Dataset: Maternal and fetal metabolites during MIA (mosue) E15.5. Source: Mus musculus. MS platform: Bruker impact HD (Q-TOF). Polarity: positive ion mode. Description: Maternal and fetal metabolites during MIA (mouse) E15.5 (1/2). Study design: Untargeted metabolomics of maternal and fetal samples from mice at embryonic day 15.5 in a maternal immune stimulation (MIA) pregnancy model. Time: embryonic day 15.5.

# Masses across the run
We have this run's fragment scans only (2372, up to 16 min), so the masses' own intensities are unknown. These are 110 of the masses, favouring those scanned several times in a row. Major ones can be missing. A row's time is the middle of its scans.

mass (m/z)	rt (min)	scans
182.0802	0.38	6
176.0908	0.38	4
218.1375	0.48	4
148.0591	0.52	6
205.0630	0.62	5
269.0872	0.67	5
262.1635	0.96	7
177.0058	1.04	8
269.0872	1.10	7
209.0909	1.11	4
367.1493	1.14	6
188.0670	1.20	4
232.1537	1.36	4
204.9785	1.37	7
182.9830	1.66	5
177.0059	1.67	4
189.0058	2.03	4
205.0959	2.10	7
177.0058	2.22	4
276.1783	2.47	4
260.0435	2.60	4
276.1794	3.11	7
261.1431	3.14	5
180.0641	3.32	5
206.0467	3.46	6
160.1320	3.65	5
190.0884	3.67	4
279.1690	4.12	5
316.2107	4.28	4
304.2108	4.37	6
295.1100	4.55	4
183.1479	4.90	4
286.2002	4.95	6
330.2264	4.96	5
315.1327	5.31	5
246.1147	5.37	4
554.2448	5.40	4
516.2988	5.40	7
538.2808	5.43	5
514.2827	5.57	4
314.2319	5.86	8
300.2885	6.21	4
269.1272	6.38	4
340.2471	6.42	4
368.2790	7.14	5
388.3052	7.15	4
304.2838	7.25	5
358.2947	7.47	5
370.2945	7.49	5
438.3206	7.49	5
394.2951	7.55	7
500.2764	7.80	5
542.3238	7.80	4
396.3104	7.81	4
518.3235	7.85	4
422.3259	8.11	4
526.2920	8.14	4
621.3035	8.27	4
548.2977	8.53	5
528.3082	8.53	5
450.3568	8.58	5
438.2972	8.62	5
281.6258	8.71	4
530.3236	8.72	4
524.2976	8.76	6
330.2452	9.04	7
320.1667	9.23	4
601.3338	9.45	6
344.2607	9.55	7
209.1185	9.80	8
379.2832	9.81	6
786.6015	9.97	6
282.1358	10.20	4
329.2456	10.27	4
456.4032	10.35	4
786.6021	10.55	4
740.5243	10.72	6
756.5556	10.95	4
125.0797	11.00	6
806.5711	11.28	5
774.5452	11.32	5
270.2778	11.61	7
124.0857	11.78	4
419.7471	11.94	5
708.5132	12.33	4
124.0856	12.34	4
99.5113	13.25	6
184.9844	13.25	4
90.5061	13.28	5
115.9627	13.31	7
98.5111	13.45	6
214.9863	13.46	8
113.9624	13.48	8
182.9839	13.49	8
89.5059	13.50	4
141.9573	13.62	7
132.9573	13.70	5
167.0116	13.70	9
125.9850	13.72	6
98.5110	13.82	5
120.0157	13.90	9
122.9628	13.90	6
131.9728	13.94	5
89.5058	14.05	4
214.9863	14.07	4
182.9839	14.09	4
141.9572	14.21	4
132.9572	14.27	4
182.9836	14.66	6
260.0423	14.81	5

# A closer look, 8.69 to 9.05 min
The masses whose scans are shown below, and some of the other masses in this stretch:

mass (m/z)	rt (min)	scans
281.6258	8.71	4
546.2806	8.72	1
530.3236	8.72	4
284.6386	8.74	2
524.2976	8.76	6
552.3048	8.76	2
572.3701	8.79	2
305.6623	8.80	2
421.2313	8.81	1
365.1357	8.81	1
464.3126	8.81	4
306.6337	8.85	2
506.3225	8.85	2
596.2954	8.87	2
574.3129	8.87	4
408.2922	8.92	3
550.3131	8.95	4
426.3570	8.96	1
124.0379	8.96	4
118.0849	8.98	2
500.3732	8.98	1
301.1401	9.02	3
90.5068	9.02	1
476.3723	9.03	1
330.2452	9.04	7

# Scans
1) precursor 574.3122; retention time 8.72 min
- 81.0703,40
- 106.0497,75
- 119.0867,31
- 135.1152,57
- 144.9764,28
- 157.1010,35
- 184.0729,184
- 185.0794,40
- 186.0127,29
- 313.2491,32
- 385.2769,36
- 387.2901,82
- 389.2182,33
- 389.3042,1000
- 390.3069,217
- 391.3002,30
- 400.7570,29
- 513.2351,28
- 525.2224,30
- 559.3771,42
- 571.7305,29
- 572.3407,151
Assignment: Likely the lipid LPS 22:4 (C28H48NO9P, [M+H]+). Estimated probability 0.75.
Peak formulas, by exact mass: m/z 106.0497 C3H8NO3+ | m/z 135.1152 C10H15+ | m/z 389.3042 C25H41O3+

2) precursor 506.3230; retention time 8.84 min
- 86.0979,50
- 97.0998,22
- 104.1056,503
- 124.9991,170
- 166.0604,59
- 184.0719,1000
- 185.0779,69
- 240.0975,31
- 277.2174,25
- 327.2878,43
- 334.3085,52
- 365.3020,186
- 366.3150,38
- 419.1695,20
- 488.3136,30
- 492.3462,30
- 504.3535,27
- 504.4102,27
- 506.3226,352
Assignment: The ion is C25H49NO7P+. Estimated probability 0.99. Likely class: Glycerophospholipids.
Peak formulas, by exact mass: m/z 104.1056 C5H14NO+ | m/z 124.9991 C2H6O4P+ | m/z 166.0604 C5H13NO3P+ | m/z 184.0719 C5H15NO4P+ | m/z 327.2878 C20H39O3+ | m/z 334.3085 C22H40NO+ | m/z 365.3020 C23H41O3+ | m/z 506.3226 precursor

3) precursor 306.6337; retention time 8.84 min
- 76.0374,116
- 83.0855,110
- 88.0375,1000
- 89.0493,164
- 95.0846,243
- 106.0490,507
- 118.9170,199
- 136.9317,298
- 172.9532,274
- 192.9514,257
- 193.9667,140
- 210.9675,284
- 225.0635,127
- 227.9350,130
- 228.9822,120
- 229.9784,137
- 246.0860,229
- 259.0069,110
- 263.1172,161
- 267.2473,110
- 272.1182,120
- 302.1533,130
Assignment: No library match. No formula scored well. Small ions: 106.0490 C3H8NO3+, 95.0846 C7H11+, 88.0375 C3H6NO2+, 83.0855 C6H11+, 76.0374 C2H6NO2+.

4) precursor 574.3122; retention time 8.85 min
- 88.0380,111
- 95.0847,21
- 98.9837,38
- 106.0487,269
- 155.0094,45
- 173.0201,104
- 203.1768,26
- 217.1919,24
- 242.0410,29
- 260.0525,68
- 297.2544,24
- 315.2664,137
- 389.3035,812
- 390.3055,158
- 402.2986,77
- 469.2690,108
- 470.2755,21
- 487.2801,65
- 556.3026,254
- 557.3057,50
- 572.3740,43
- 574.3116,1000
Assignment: A weak lead: LPS 22:4, C28H48NO9P, [M+H]+. Estimated probability 0.56.
Peak formulas, by exact mass: m/z 88.0380 C3H6NO2+ | m/z 98.9837 H4O4P+ | m/z 106.0487 C3H8NO3+ | m/z 155.0094 C3H8O5P+ | m/z 173.0201 C3H10O6P+ | m/z 315.2664 C22H35O+ | m/z 389.3035 C25H41O3+ | m/z 402.2986 C25H40NO3+ | m/z 469.2690 C25H42O6P+ | m/z 487.2801 C25H44O7P+ loss of C3H5NO2 | m/z 556.3026 C28H47NO8P+ loss of H2O | m/z 574.3116 precursor

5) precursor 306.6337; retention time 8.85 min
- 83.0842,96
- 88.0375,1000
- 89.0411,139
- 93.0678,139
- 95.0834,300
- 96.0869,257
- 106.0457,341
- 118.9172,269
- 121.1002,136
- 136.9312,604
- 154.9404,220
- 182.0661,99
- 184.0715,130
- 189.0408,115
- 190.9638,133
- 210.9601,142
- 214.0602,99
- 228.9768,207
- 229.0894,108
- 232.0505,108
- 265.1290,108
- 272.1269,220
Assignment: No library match. No formula scored well. Small ions: 88.0375 C3H6NO2+, 83.0842 C6H11+.

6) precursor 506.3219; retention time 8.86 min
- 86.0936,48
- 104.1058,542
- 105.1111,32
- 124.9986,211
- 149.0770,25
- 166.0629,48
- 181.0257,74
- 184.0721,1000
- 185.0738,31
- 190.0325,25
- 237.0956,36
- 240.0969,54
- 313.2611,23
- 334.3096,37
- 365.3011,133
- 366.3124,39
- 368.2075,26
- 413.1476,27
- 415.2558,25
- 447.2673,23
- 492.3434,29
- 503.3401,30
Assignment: The ion is C25H49NO7P+. Estimated probability 0.99.
Peak formulas, by exact mass: m/z 104.1058 C5H14NO+ | m/z 124.9986 C2H6O4P+ | m/z 166.0629 C12H8N+ | m/z 184.0721 C5H15NO4P+ | m/z 240.0969 C8H19NO5P+ | m/z 365.3011 C23H41O3+

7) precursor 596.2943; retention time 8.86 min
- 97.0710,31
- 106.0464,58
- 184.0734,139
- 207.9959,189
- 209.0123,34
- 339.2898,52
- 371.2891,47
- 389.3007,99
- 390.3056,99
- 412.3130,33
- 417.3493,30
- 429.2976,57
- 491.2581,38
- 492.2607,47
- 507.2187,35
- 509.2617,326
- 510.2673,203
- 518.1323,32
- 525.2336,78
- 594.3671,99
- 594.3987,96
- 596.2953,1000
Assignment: Comes out with scan 1, and the two masses fit one molecule, C28H48NO9P, as [M+H]+ there and [M+Na]+ here. A weak lead: LPS 22:4, C28H48NO9P, [M+Na]+. Estimated probability 0.53.
Peak formulas, by exact mass: m/z 207.9959 C3H8NNaO6P+ | m/z 596.2953 precursor

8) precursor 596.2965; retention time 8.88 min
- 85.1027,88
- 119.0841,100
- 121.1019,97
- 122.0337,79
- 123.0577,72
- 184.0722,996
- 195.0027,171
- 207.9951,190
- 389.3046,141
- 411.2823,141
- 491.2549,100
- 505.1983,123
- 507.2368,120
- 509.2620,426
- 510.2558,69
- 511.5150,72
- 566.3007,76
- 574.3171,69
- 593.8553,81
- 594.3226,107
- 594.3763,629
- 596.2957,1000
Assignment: Comes out with scan 1, and together they fit one molecule, C28H48NO9P, as [M+H]+ there and [M+Na]+ here. So this ion is probably C28H48NNaO9P+.
Peak formulas, by exact mass: m/z 119.0841 C9H11+ | m/z 207.9951 C3H8NNaO6P+ | m/z 389.3046 C25H41O3+ | m/z 596.2957 precursor

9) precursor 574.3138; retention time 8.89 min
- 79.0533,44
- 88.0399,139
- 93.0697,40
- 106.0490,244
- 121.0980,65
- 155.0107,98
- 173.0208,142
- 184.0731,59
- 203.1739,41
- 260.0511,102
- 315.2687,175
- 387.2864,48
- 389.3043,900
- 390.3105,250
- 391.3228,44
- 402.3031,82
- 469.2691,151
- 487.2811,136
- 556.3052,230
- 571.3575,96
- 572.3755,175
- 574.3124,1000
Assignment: A weak lead: LPS 22:4, C28H48NO9P, [M+H]+. Estimated probability 0.54.
Peak formulas, by exact mass: m/z 79.0533 C6H7+ | m/z 88.0399 C3H6NO2+ | m/z 93.0697 C7H9+ | m/z 106.0490 C3H8NO3+ | m/z 260.0511 C6H15NO8P+ | m/z 387.2864 C25H39O3+ | m/z 389.3043 C25H41O3+ | m/z 469.2691 C25H42O6P+ | m/z 574.3124 precursor

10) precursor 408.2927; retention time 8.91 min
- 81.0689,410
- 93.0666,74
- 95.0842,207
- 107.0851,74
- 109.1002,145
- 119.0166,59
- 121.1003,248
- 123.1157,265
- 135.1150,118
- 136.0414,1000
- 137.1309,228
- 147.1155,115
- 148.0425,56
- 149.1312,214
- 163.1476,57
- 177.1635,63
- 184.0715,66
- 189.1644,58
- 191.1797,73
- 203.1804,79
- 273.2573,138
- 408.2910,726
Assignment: Likely formula C24H41NO2S ([M+H]+, ion C24H42NO2S+). Estimated probability 0.95. Likely class: Prenol lipids.
Peak formulas, by exact mass: m/z 81.0689 C6H9+ | m/z 95.0842 C7H11+ | m/z 107.0851 C8H11+ | m/z 109.1002 C8H13+ | m/z 121.1003 C9H13+ | m/z 123.1157 C9H15+ | m/z 135.1150 C10H15+ | m/z 136.0414 C4H10NO2S+ | m/z 137.1309 C10H17+ | m/z 147.1155 C11H15+ | m/z 148.0425 C5H10NO2S+ | m/z 149.1312 C11H17+ | m/z 163.1476 C12H19+ | m/z 177.1635 C13H21+ | m/z 189.1644 C11H25S+ | m/z 203.1804 C12H27S+ | m/z 408.2910 precursor
Candidates for C24H41NO2S [M+H]+, with the chance of each: 0.33 COC(=O)C(N)CSCC=C(C)CCC=C(C)CCC=C(C)CCC=C(C)C | 0.05 COC(=O)C(CS)NCC=C(C)CCC=C(C)CCC=C(C)CCC=C(C)C | 0.03 COC(=O)C(N)CSC(C=C(C)CCC=C(C)C)CC=C(C)CCC=C(C)C | 0.59 not listed

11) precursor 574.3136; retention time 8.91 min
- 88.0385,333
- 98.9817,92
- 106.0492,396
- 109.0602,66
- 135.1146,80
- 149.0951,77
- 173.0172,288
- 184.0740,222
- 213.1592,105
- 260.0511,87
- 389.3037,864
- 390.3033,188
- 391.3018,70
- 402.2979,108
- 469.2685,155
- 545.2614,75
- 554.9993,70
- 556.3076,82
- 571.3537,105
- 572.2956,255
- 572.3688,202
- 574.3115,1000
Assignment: Likely the lipid LPS 22:4 (C28H48NO9P, [M+H]+). Estimated probability 0.75.
Peak formulas, by exact mass: m/z 88.0385 C3H6NO2+ | m/z 106.0492 C3H8NO3+ | m/z 135.1146 C10H15+ | m/z 149.0951 C10H13O+ | m/z 260.0511 C6H15NO8P+ | m/z 389.3037 C25H41O3+ | m/z 391.3018 C21H43O6+ | m/z 402.2979 C25H40NO3+ | m/z 469.2685 C25H42O6P+ | m/z 574.3115 precursor

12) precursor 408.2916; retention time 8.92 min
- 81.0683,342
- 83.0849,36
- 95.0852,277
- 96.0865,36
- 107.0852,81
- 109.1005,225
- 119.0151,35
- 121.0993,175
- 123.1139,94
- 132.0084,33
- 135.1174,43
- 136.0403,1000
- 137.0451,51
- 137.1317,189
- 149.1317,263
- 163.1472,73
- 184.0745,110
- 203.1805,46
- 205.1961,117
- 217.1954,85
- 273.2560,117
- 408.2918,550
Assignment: The ion is C24H42NO2S+. Estimated probability 0.96.
Peak formulas, by exact mass: m/z 81.0683 C6H9+ | m/z 95.0852 C7H11+ | m/z 107.0852 C8H11+ | m/z 109.1005 C8H13+ | m/z 121.0993 C9H13+ | m/z 137.1317 C10H17+ | m/z 149.1317 C11H17+ | m/z 163.1472 C12H19+ | m/z 203.1805 C12H27S+ | m/z 217.1954 C13H29S+ | m/z 273.2560 C20H33+ | m/z 408.2918 precursor

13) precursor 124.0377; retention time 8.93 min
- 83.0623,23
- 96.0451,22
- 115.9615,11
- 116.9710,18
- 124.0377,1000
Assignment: Tentative composition C6H6NO2+.

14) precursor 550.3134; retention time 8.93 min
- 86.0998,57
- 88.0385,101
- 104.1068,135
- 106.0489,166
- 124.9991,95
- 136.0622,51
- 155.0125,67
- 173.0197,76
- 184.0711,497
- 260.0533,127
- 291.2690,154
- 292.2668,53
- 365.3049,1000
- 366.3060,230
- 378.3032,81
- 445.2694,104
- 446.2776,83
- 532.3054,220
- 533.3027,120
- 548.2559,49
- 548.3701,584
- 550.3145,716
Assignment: A weak lead: LPS 20:2, C26H48NO9P, [M+H]+. Estimated probability 0.58.
Peak formulas, by exact mass: m/z 88.0385 C3H6NO2+ | m/z 104.1068 C5H14NO+ | m/z 106.0489 C3H8NO3+ | m/z 124.9991 C2H6O4P+ | m/z 173.0197 C3H10O6P+ | m/z 184.0711 C5H15NO4P+ | m/z 260.0533 C13H10NO5+ | m/z 365.3049 C23H41O3+ | m/z 445.2694 C23H42O6P+ | m/z 550.3145 precursor

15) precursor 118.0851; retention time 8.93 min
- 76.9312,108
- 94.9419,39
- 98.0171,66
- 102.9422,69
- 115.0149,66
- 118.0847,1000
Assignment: Tentative composition C5H12NO2+. A better scan would help confirm this.

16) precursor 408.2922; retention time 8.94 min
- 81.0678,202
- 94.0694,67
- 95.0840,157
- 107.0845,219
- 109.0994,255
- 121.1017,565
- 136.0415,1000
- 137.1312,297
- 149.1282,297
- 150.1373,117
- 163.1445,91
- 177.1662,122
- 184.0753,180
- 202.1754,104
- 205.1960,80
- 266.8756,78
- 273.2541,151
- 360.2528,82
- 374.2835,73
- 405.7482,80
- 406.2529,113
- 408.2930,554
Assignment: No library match. No formula scored well. Small ions: 137.1312 C10H17+, 107.0845 C8H11+.

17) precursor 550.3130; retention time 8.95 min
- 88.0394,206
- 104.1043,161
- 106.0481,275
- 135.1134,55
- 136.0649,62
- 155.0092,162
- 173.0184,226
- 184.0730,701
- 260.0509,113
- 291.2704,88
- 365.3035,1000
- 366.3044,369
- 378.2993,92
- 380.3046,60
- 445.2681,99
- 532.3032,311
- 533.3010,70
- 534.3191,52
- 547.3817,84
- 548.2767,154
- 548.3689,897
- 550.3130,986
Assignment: A weak lead: LPS 20:2, C26H48NO9P, [M+H]+. Estimated probability 0.58.
Peak formulas, by exact mass: m/z 88.0394 C3H6NO2+ | m/z 106.0481 C3H8NO3+ | m/z 155.0092 C3H8O5P+ | m/z 173.0184 C3H10O6P+ | m/z 260.0509 C6H15NO8P+ | m/z 365.3035 C23H41O3+ | m/z 378.2993 C23H40NO3+ | m/z 445.2681 C23H42O6P+ | m/z 532.3032 C26H47NO8P+ loss of H2O | m/z 550.3130 precursor

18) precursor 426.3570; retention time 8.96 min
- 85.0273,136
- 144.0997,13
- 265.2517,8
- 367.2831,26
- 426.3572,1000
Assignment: The ion is C25H48NO4+. Estimated probability 1.00.
Peak formulas, by exact mass: m/z 85.0273 C4H5O2+ | m/z 144.0997 C7H14NO2+ | m/z 265.2517 C18H33O+ | m/z 367.2831 C22H39O4+ loss of C3H9N | m/z 426.3572 precursor

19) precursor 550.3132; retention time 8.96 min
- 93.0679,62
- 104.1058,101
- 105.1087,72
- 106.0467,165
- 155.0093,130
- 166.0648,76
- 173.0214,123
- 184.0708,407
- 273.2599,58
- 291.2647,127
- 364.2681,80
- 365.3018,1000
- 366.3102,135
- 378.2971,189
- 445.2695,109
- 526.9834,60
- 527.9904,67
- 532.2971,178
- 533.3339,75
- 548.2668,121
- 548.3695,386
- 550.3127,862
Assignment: A weak lead: LPS 20:2, C26H48NO9P, [M+H]+. Estimated probability 0.57.
Peak formulas, by exact mass: m/z 93.0679 C7H9+ | m/z 104.1058 C5H14NO+ | m/z 155.0093 C3H8O5P+ | m/z 166.0648 C12H8N+ | m/z 184.0708 C5H15NO4P+ | m/z 291.2647 C20H35O+ | m/z 364.2681 C18H38NO6+ | m/z 365.3018 C23H41O3+ | m/z 366.3102 C19H45NO3P+ | m/z 378.2971 C23H40NO3+ | m/z 445.2695 C23H42O6P+ | m/z 532.2971 C26H47NO8P+ loss of H2O | m/z 550.3127 precursor

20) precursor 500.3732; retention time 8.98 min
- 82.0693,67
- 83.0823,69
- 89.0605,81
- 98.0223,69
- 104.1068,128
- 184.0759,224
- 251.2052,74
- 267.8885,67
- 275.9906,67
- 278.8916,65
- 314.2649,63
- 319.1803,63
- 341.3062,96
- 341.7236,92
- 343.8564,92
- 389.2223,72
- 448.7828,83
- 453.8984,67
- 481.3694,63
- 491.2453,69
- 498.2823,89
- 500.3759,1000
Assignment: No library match. No formula scored well. Small ions: 104.1068 C5H14NO+. Commonly read as 104.1068 (choline), though other structures fit.

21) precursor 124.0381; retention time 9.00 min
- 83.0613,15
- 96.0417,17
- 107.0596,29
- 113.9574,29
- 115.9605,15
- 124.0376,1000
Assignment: Tentative composition C6H6NO2+. A better scan would help confirm this.

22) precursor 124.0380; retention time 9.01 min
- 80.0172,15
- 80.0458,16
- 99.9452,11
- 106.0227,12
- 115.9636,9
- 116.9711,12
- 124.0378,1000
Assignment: Tentative composition C6H6NO2+. A better scan would help confirm this.

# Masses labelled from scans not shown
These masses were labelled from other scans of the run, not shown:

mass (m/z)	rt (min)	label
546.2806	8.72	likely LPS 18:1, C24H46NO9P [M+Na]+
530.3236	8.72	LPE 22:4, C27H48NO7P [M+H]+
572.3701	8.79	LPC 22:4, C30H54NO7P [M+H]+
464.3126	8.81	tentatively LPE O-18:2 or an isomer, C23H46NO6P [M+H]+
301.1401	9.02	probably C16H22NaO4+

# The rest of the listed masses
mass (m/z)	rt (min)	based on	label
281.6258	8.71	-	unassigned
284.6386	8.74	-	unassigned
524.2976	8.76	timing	probably [M+H]+ of the molecule that gives 546.2806 (likely LPS 18:1)
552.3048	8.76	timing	probably [M+Na]+ of the molecule that gives 530.3236 (LPE 22:4)
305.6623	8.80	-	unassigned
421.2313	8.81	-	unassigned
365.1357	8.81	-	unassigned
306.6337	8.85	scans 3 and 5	unassigned
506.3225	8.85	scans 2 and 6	C25H49NO7P+
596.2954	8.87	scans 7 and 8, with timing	probably [M+Na]+ of the molecule that gives 574.3129 (likely LPS 22:4)
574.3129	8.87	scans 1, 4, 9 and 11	likely LPS 22:4, C28H48NO9P [M+H]+
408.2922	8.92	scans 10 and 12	probably C24H41NO2S [M+H]+
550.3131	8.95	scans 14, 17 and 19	tentatively LPS 20:2, C26H48NO9P [M+H]+
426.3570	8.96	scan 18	C25H48NO4+
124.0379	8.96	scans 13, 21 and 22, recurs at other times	tentatively C6H6NO2+ (perhaps background, or a peak's tail)
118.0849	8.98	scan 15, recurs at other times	tentatively C5H12NO2+ (perhaps background, or a peak's tail)
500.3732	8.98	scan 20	unassigned
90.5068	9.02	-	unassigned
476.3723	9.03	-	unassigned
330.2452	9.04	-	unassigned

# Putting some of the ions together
- At 8.72 min, 2 masses probably come from one molecule, likely LPS 18:1 (C24H46NO9P): 546.2806 [M+Na]+ and 524.2976 [M+H]+.
- At 8.72 min, 2 masses probably come from one molecule, LPE 22:4 (C27H48NO7P): 530.3236 [M+H]+ and 552.3048 [M+Na]+.
- At 8.87 min, 2 masses probably come from one molecule, likely LPS 22:4 (C28H48NO9P): 574.3129 [M+H]+ and 596.2954 [M+Na]+.